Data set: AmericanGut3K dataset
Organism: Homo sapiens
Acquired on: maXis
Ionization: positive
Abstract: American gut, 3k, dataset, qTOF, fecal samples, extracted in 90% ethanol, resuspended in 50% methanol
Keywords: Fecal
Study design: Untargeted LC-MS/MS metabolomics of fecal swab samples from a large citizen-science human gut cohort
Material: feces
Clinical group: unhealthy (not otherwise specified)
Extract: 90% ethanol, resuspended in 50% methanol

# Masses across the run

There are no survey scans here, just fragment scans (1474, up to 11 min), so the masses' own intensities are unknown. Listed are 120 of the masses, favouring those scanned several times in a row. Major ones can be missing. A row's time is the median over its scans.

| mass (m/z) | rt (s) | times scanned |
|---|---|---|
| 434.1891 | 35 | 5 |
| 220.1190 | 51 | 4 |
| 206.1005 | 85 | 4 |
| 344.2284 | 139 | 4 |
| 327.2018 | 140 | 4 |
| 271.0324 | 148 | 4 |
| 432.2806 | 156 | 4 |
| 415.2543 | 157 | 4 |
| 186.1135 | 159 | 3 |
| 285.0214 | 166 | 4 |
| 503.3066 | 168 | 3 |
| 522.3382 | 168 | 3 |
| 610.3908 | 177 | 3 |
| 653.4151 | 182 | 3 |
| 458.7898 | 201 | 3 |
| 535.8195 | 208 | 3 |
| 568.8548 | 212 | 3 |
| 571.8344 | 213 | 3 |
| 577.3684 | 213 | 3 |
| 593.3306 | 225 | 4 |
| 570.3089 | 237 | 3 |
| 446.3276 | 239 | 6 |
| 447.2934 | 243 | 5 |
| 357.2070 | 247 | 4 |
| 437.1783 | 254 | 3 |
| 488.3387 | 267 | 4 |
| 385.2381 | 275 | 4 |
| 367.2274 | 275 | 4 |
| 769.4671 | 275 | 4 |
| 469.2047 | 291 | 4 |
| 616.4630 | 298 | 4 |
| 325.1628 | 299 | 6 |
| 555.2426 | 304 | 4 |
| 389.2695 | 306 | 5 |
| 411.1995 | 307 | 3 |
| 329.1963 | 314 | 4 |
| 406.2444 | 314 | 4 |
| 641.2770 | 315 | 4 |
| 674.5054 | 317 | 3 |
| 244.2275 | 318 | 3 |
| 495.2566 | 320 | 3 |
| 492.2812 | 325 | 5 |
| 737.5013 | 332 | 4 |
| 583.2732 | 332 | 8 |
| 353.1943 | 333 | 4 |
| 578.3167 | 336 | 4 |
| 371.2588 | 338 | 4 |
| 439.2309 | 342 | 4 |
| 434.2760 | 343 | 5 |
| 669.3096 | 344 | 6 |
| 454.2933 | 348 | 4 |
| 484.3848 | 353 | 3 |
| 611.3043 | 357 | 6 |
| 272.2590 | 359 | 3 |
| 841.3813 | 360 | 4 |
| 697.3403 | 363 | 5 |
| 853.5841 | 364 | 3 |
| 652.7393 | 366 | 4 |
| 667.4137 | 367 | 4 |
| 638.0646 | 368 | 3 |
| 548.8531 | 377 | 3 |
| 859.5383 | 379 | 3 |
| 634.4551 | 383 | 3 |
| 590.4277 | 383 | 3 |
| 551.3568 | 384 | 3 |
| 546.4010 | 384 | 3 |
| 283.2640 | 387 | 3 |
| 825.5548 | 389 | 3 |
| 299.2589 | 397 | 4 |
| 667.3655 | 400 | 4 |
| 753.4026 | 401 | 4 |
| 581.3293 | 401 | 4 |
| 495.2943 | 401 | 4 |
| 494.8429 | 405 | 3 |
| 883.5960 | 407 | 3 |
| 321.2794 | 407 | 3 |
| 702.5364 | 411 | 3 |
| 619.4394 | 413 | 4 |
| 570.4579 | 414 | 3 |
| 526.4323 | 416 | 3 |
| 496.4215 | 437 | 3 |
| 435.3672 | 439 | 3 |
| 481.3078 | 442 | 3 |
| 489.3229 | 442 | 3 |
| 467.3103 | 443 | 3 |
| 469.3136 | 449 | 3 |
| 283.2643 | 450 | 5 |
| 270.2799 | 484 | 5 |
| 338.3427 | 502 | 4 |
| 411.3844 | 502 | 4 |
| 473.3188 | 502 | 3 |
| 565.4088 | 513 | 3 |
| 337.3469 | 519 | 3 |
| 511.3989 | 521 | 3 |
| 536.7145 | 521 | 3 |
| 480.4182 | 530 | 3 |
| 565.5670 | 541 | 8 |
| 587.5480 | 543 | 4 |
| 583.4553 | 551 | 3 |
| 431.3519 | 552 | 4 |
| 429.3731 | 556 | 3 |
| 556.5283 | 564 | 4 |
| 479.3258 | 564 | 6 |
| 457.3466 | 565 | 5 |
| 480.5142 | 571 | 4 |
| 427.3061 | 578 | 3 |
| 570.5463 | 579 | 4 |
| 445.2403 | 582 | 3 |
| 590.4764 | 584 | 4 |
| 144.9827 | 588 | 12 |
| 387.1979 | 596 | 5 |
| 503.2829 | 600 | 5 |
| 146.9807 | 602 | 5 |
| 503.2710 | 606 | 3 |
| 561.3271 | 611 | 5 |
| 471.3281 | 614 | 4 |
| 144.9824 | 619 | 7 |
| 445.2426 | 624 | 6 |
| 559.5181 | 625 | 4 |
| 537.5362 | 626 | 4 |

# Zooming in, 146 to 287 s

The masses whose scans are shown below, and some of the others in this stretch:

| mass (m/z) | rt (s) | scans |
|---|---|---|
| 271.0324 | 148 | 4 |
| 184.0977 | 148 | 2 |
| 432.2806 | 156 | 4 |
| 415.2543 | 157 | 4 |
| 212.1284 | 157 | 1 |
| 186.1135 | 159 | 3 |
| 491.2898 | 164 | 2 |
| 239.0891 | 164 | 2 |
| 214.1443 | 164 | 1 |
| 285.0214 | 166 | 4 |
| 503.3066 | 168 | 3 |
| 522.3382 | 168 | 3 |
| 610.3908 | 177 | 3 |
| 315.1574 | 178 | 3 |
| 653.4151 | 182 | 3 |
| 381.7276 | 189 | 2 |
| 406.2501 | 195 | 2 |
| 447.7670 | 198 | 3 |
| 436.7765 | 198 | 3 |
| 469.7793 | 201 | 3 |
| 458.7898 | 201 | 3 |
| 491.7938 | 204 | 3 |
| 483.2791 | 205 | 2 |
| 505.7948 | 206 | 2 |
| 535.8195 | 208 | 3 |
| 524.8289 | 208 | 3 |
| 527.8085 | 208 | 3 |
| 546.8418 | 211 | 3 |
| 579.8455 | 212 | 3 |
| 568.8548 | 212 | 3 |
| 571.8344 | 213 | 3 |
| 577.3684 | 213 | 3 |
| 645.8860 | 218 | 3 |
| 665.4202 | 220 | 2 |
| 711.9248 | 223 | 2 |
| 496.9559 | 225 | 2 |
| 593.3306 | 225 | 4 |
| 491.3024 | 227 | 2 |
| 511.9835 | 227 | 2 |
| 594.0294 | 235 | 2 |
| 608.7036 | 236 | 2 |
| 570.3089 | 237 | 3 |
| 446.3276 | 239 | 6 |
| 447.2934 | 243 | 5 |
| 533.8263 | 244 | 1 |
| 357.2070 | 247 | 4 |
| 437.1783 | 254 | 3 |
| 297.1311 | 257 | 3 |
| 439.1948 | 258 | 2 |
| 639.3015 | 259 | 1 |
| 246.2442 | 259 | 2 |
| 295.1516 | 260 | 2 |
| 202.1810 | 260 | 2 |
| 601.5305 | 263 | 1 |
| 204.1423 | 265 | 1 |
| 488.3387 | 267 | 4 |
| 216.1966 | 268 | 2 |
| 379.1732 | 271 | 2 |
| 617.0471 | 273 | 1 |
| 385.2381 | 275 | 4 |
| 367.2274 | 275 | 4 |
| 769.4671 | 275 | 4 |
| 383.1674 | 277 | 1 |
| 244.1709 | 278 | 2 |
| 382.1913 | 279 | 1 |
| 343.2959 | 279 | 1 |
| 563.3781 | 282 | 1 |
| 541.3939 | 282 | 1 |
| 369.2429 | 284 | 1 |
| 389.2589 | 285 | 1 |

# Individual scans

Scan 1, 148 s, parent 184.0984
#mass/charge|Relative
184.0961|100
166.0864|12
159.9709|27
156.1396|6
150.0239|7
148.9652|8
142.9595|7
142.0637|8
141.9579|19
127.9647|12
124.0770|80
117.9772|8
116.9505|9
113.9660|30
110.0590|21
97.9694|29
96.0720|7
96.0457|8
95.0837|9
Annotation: Neutral losses: H2O to 166.0864, C2H4O2 to 124.0770.

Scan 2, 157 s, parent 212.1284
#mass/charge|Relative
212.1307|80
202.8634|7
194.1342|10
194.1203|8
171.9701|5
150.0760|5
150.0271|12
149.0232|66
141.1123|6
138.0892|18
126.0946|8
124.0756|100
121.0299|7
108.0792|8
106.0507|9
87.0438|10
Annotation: Fragments with one fitting formula: 106.0507 C3H8NO3+, 87.0438 C4H7O2+.

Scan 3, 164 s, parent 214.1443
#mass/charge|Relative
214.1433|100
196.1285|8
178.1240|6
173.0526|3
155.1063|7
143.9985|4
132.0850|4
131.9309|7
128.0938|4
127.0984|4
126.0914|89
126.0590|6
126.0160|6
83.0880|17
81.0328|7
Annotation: The ion is C11H20NO3+. This scan alone may not settle the call. (p = 0.98).
Peaks: 81.0328 = C5H5O+ | 126.0914 = C7H12NO+ | 155.1063 = C9H15O2+ | 214.1433 = C11H20NO3+ (precursor)

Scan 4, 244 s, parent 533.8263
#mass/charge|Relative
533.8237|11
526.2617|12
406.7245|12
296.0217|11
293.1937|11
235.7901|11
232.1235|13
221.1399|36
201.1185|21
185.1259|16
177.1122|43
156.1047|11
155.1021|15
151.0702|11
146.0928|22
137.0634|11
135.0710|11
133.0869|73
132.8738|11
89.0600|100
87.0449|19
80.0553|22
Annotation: Fragments with one fitting formula: 89.0600 C4H9O2+, 87.0449 C4H7O2+. Often a marker: 89.0600 (polyethylene glycol unit); isomers are possible.

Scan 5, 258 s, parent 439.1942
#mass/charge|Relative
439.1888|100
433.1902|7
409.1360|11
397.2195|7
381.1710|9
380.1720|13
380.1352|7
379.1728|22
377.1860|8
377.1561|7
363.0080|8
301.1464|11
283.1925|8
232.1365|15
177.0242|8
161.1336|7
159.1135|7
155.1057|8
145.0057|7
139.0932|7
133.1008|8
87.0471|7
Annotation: Neutral losses: C2H4O2 to 379.1728.

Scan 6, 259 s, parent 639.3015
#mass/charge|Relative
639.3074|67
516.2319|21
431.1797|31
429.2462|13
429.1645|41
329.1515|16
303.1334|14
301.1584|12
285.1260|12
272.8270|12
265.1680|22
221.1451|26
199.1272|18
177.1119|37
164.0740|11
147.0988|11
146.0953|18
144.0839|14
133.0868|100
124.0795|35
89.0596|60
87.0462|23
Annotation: Fragments with one fitting formula: 146.0953 C10H12N+, 89.0596 C4H9O2+. Often a marker: 89.0596 (polyethylene glycol unit); isomers are possible.

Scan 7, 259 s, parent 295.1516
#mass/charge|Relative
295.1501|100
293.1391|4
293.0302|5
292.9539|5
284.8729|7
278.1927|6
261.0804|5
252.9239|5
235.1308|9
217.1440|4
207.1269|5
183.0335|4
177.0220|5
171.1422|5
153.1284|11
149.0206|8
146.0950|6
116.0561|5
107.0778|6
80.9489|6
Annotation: Tentative composition C14H24NaO5+. This scan alone may not settle the call.

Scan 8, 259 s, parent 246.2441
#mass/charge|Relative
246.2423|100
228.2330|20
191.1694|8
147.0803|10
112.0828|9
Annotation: Tentative composition C14H32NO2+. This scan alone may not settle the call.

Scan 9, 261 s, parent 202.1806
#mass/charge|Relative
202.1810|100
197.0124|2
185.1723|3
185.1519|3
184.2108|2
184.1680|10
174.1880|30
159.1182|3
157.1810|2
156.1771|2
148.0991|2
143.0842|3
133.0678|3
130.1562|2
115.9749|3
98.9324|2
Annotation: The ion is C11H24NO2+. This scan alone may not settle the call.

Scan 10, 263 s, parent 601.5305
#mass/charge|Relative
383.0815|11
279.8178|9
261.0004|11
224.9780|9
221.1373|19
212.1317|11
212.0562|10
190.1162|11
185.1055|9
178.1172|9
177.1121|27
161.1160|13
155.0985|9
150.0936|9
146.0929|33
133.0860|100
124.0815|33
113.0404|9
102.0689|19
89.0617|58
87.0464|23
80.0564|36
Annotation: Unassigned.

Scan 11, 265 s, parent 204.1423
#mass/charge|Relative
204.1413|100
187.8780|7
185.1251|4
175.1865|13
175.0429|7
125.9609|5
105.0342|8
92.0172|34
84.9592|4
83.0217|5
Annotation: Tentative composition C10H22NOS+.

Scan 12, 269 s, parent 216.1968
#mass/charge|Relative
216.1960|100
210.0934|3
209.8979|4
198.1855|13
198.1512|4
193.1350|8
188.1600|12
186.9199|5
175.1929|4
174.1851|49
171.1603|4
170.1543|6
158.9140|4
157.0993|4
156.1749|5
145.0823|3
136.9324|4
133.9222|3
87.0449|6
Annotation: Ion C12H26NO2+, likely [M+H]+ of C12H25NO2; structure open. This scan alone may not settle the call. (p = 0.85).
Ranked candidates for C12H25NO2 [M+H]+: CC(=O)NCCCCCCCCCCO (in silico) 0.16 | something else 0.84
Peaks: 87.0449 = C4H7O2+ | 156.1749 = C10H22N+ | 170.1543 = C10H20NO+ | 174.1851 = C10H24NO+ | 198.1855 = C12H24NO+ | 216.1960 = C12H26NO2+ (precursor)

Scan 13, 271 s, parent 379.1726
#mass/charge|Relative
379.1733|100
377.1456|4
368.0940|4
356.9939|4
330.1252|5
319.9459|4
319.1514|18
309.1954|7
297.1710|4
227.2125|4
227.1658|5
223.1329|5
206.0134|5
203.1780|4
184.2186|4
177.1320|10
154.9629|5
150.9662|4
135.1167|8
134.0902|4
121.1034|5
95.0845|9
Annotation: The ion is C18H28NaO7+. This scan alone may not settle the call.

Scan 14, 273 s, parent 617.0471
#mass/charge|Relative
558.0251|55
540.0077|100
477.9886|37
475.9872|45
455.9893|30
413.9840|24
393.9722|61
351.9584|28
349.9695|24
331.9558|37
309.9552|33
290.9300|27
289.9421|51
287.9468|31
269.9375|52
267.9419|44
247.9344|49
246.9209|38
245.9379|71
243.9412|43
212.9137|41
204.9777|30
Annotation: Likely inorganic or metal-containing ion. (p = 0.80)

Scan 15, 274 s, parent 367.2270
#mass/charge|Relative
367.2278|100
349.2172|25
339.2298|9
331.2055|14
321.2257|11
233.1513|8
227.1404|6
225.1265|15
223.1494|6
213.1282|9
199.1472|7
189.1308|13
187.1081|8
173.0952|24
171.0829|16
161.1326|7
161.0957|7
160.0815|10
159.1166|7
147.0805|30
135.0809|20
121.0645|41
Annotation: The ion is C24H31O3+. This scan alone may not settle the call. (p = 0.92).
Peaks: 121.0645 = C8H9O+ | 135.0809 = C9H11O+ | 147.0805 = C10H11O+ | 159.1166 = C12H15+ | 161.0957 = C11H13O+ | 161.1326 = C12H17+ | 173.0952 = C12H13O+ | 199.1472 = C15H19+ | 213.1282 = C15H17O+ | 225.1265 = C16H17O+ | 331.2055 = C24H27O+ | 339.2298 = C23H31O2+ | 349.2172 = C24H29O2+ | 367.2278 = C24H31O3+ (precursor)

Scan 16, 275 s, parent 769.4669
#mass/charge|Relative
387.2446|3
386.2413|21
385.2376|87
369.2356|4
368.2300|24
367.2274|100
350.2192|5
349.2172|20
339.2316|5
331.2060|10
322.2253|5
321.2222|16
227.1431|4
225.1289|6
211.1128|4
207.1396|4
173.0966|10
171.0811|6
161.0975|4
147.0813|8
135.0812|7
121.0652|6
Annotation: Tentative composition C48H65O8+. (p = 0.82).
Peaks: 121.0652 = C8H9O+ | 135.0812 = C9H11O+ | 171.0811 = C12H11O+ | 173.0966 = C12H13O+ | 321.2222 = C23H29O+ | 331.2060 = C24H27O+ | 339.2316 = C23H31O2+ | 349.2172 = C24H29O2+ | 367.2274 = C24H31O3+ | 385.2376 = C24H33O4+

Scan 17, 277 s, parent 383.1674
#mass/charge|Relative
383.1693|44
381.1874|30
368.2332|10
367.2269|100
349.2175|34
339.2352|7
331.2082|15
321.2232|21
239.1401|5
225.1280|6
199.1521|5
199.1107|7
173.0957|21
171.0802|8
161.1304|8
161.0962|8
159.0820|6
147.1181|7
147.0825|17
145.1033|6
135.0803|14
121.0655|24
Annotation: Ion C17H28NaO8+, likely [M+Na]+ of C17H28O8; structure open. Some main peaks are unassigned, so the spectrum may be mixed.

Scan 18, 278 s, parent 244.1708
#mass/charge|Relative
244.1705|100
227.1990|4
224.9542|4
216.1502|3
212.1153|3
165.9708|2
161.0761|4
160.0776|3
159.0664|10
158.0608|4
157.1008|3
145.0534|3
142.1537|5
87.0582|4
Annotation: The ion is C16H22NO+. This scan alone may not settle the call.

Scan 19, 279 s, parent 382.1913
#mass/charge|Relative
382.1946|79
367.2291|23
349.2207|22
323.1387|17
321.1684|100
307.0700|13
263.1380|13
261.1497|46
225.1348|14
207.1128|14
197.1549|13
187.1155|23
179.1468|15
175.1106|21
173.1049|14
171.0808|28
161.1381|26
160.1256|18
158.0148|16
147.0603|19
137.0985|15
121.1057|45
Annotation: Tentative composition C22H25FN3O2+. This scan alone may not settle the call.

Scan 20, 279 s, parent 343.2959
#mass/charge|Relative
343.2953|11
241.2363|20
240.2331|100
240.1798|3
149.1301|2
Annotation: The ion is C19H39N2O3+. This scan alone may not settle the call. (p = 0.97).
Peaks: 240.2331 = C15H30NO+ | 343.2953 = C19H39N2O3+ (precursor)

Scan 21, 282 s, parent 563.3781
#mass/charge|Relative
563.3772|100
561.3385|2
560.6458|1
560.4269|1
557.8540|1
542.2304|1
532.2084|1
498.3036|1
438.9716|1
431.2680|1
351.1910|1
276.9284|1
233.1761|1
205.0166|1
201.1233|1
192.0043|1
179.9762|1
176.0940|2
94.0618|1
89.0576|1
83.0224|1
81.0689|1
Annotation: The ion is C27H56NaO10+. Another ion of the same compound would help confirm this.

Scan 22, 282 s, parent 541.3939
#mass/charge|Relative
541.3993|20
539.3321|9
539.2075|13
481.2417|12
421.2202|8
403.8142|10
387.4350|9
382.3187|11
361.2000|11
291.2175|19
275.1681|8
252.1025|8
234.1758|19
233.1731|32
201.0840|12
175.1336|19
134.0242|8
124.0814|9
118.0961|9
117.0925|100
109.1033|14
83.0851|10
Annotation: The ion is C27H57O10+. Some main peaks are unassigned, so the spectrum may be mixed.

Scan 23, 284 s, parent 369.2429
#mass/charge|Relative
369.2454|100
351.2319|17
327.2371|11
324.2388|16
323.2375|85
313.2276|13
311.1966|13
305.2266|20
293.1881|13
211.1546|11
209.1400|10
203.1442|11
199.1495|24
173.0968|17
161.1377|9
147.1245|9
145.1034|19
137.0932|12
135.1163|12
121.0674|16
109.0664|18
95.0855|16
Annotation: Neutral losses: H2O to 351.2319, CH2O2 to 323.2375, CH2O2 + H2O to 305.2266. Fragments with one fitting formula: 147.1245 C5H15N4O+, 135.1163 C10H15+, 95.0855 C7H11+.

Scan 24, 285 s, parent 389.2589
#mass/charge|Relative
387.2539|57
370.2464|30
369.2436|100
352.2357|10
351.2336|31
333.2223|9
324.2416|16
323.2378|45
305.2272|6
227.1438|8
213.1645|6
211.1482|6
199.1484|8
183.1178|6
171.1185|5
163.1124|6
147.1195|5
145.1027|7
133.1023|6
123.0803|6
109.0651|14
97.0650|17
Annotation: Fragments with one fitting formula: 163.1124 C11H15O+, 109.0651 C7H9O+, 97.0650 C6H9O+.

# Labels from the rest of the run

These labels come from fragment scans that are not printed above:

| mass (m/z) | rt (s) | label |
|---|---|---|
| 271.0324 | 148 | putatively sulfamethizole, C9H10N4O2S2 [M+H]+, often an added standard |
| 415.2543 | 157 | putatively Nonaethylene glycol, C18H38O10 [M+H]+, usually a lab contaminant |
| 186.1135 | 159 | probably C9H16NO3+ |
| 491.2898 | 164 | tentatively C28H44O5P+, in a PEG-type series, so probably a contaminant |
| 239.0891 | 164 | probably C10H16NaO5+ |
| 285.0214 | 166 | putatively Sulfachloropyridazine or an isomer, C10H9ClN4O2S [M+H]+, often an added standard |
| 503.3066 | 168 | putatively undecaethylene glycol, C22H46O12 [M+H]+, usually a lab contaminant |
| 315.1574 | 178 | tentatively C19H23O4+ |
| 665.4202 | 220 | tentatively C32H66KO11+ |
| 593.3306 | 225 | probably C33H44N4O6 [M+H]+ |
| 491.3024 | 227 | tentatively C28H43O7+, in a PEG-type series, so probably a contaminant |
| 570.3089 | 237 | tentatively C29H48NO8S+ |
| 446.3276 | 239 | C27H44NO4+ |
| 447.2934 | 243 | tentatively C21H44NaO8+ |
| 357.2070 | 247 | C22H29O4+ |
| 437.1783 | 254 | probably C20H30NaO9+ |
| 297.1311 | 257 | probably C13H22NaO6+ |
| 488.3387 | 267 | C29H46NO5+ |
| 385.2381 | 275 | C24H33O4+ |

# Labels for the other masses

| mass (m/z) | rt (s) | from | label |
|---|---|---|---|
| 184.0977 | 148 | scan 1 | unlabelled |
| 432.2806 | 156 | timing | probably [M+NH4]+ of the molecule that gives 415.2543 (putatively Nonaethylene glycol), usually a lab contaminant |
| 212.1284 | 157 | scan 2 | unlabelled |
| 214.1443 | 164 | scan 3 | probably C11H20NO3+ |
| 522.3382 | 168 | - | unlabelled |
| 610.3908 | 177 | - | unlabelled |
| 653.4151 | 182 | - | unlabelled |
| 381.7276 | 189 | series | likely an ethoxylated polymer, in a series with steps of C2H4O |
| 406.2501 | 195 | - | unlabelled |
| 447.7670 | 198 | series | likely an ethoxylated polymer, in a series with steps of C2H4O |
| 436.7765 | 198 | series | likely an ethoxylated polymer, in a series with steps of C2H4O |
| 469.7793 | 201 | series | likely an ethoxylated polymer, in a series with steps of C2H4O |
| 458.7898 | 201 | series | likely an ethoxylated polymer, in a series with steps of C2H4O |
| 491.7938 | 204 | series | likely an ethoxylated polymer, in a series with steps of C2H4O |
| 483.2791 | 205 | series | likely an ethoxylated polymer, in a series with steps of C2H4O |
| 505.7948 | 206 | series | likely an ethoxylated polymer, in a series with steps of C2H4O |
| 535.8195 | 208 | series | likely an ethoxylated polymer, in a series with steps of C2H4O |
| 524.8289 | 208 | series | likely an ethoxylated polymer, in a series with steps of C2H4O |
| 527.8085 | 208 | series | likely an ethoxylated polymer, in a series with steps of C2H4O |
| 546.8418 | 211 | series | likely an ethoxylated polymer, in a series with steps of C2H4O |
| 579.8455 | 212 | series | likely an ethoxylated polymer, in a series with steps of C2H4O |
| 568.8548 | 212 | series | likely an ethoxylated polymer, in a series with steps of C2H4O |
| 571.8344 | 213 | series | likely an ethoxylated polymer, in a series with steps of C2H4O |
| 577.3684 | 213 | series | likely an ethoxylated polymer, in a series with steps of C2H4O |
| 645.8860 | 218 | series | likely an ethoxylated polymer, in a series with steps of C2H4O |
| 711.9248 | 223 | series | likely an ethoxylated polymer, in a series with steps of C2H4O |
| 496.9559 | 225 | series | likely an ethoxylated polymer, in a series with steps of C2H4O |
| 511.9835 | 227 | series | likely an ethoxylated polymer, in a series with steps of C2H4O |
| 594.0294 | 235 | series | likely an ethoxylated polymer, in a series with steps of C2H4O |
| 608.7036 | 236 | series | likely an ethoxylated polymer, in a series with steps of C2H4O |
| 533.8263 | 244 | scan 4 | unlabelled |
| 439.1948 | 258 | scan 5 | unlabelled |
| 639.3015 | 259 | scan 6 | unlabelled |
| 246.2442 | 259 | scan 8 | tentatively C14H32NO2+ |
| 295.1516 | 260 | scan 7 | tentatively C14H24NaO5+ |
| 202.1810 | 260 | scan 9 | probably C11H24NO2+ |
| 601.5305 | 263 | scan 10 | unlabelled |
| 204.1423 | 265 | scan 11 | tentatively C10H22NOS+ |
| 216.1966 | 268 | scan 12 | probably C12H25NO2 [M+H]+ |
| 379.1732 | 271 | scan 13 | probably C18H28NaO7+ |
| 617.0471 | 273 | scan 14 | probably an inorganic or metal-containing ion |
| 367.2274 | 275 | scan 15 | probably C24H31O3+ |
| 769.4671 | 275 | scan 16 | tentatively C48H65O8+ |
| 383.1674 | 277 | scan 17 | probably C17H28O8 [M+Na]+ (the spectrum may be mixed) |
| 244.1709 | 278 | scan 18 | probably C16H22NO+ |
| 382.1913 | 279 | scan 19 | tentatively C22H25FN3O2+ |
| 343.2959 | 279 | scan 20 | probably C19H39N2O3+ |
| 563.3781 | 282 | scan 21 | probably C27H56NaO10+ |
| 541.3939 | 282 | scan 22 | probably C27H57O10+ (the spectrum may be mixed) |
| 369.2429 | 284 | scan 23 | unlabelled |
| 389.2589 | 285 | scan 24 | unlabelled |

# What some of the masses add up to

- At 157 s, 2 masses probably come from one molecule, putatively Nonaethylene glycol (C18H38O10), usually a lab contaminant: 415.2543 [M+H]+ and 432.2806 [M+NH4]+.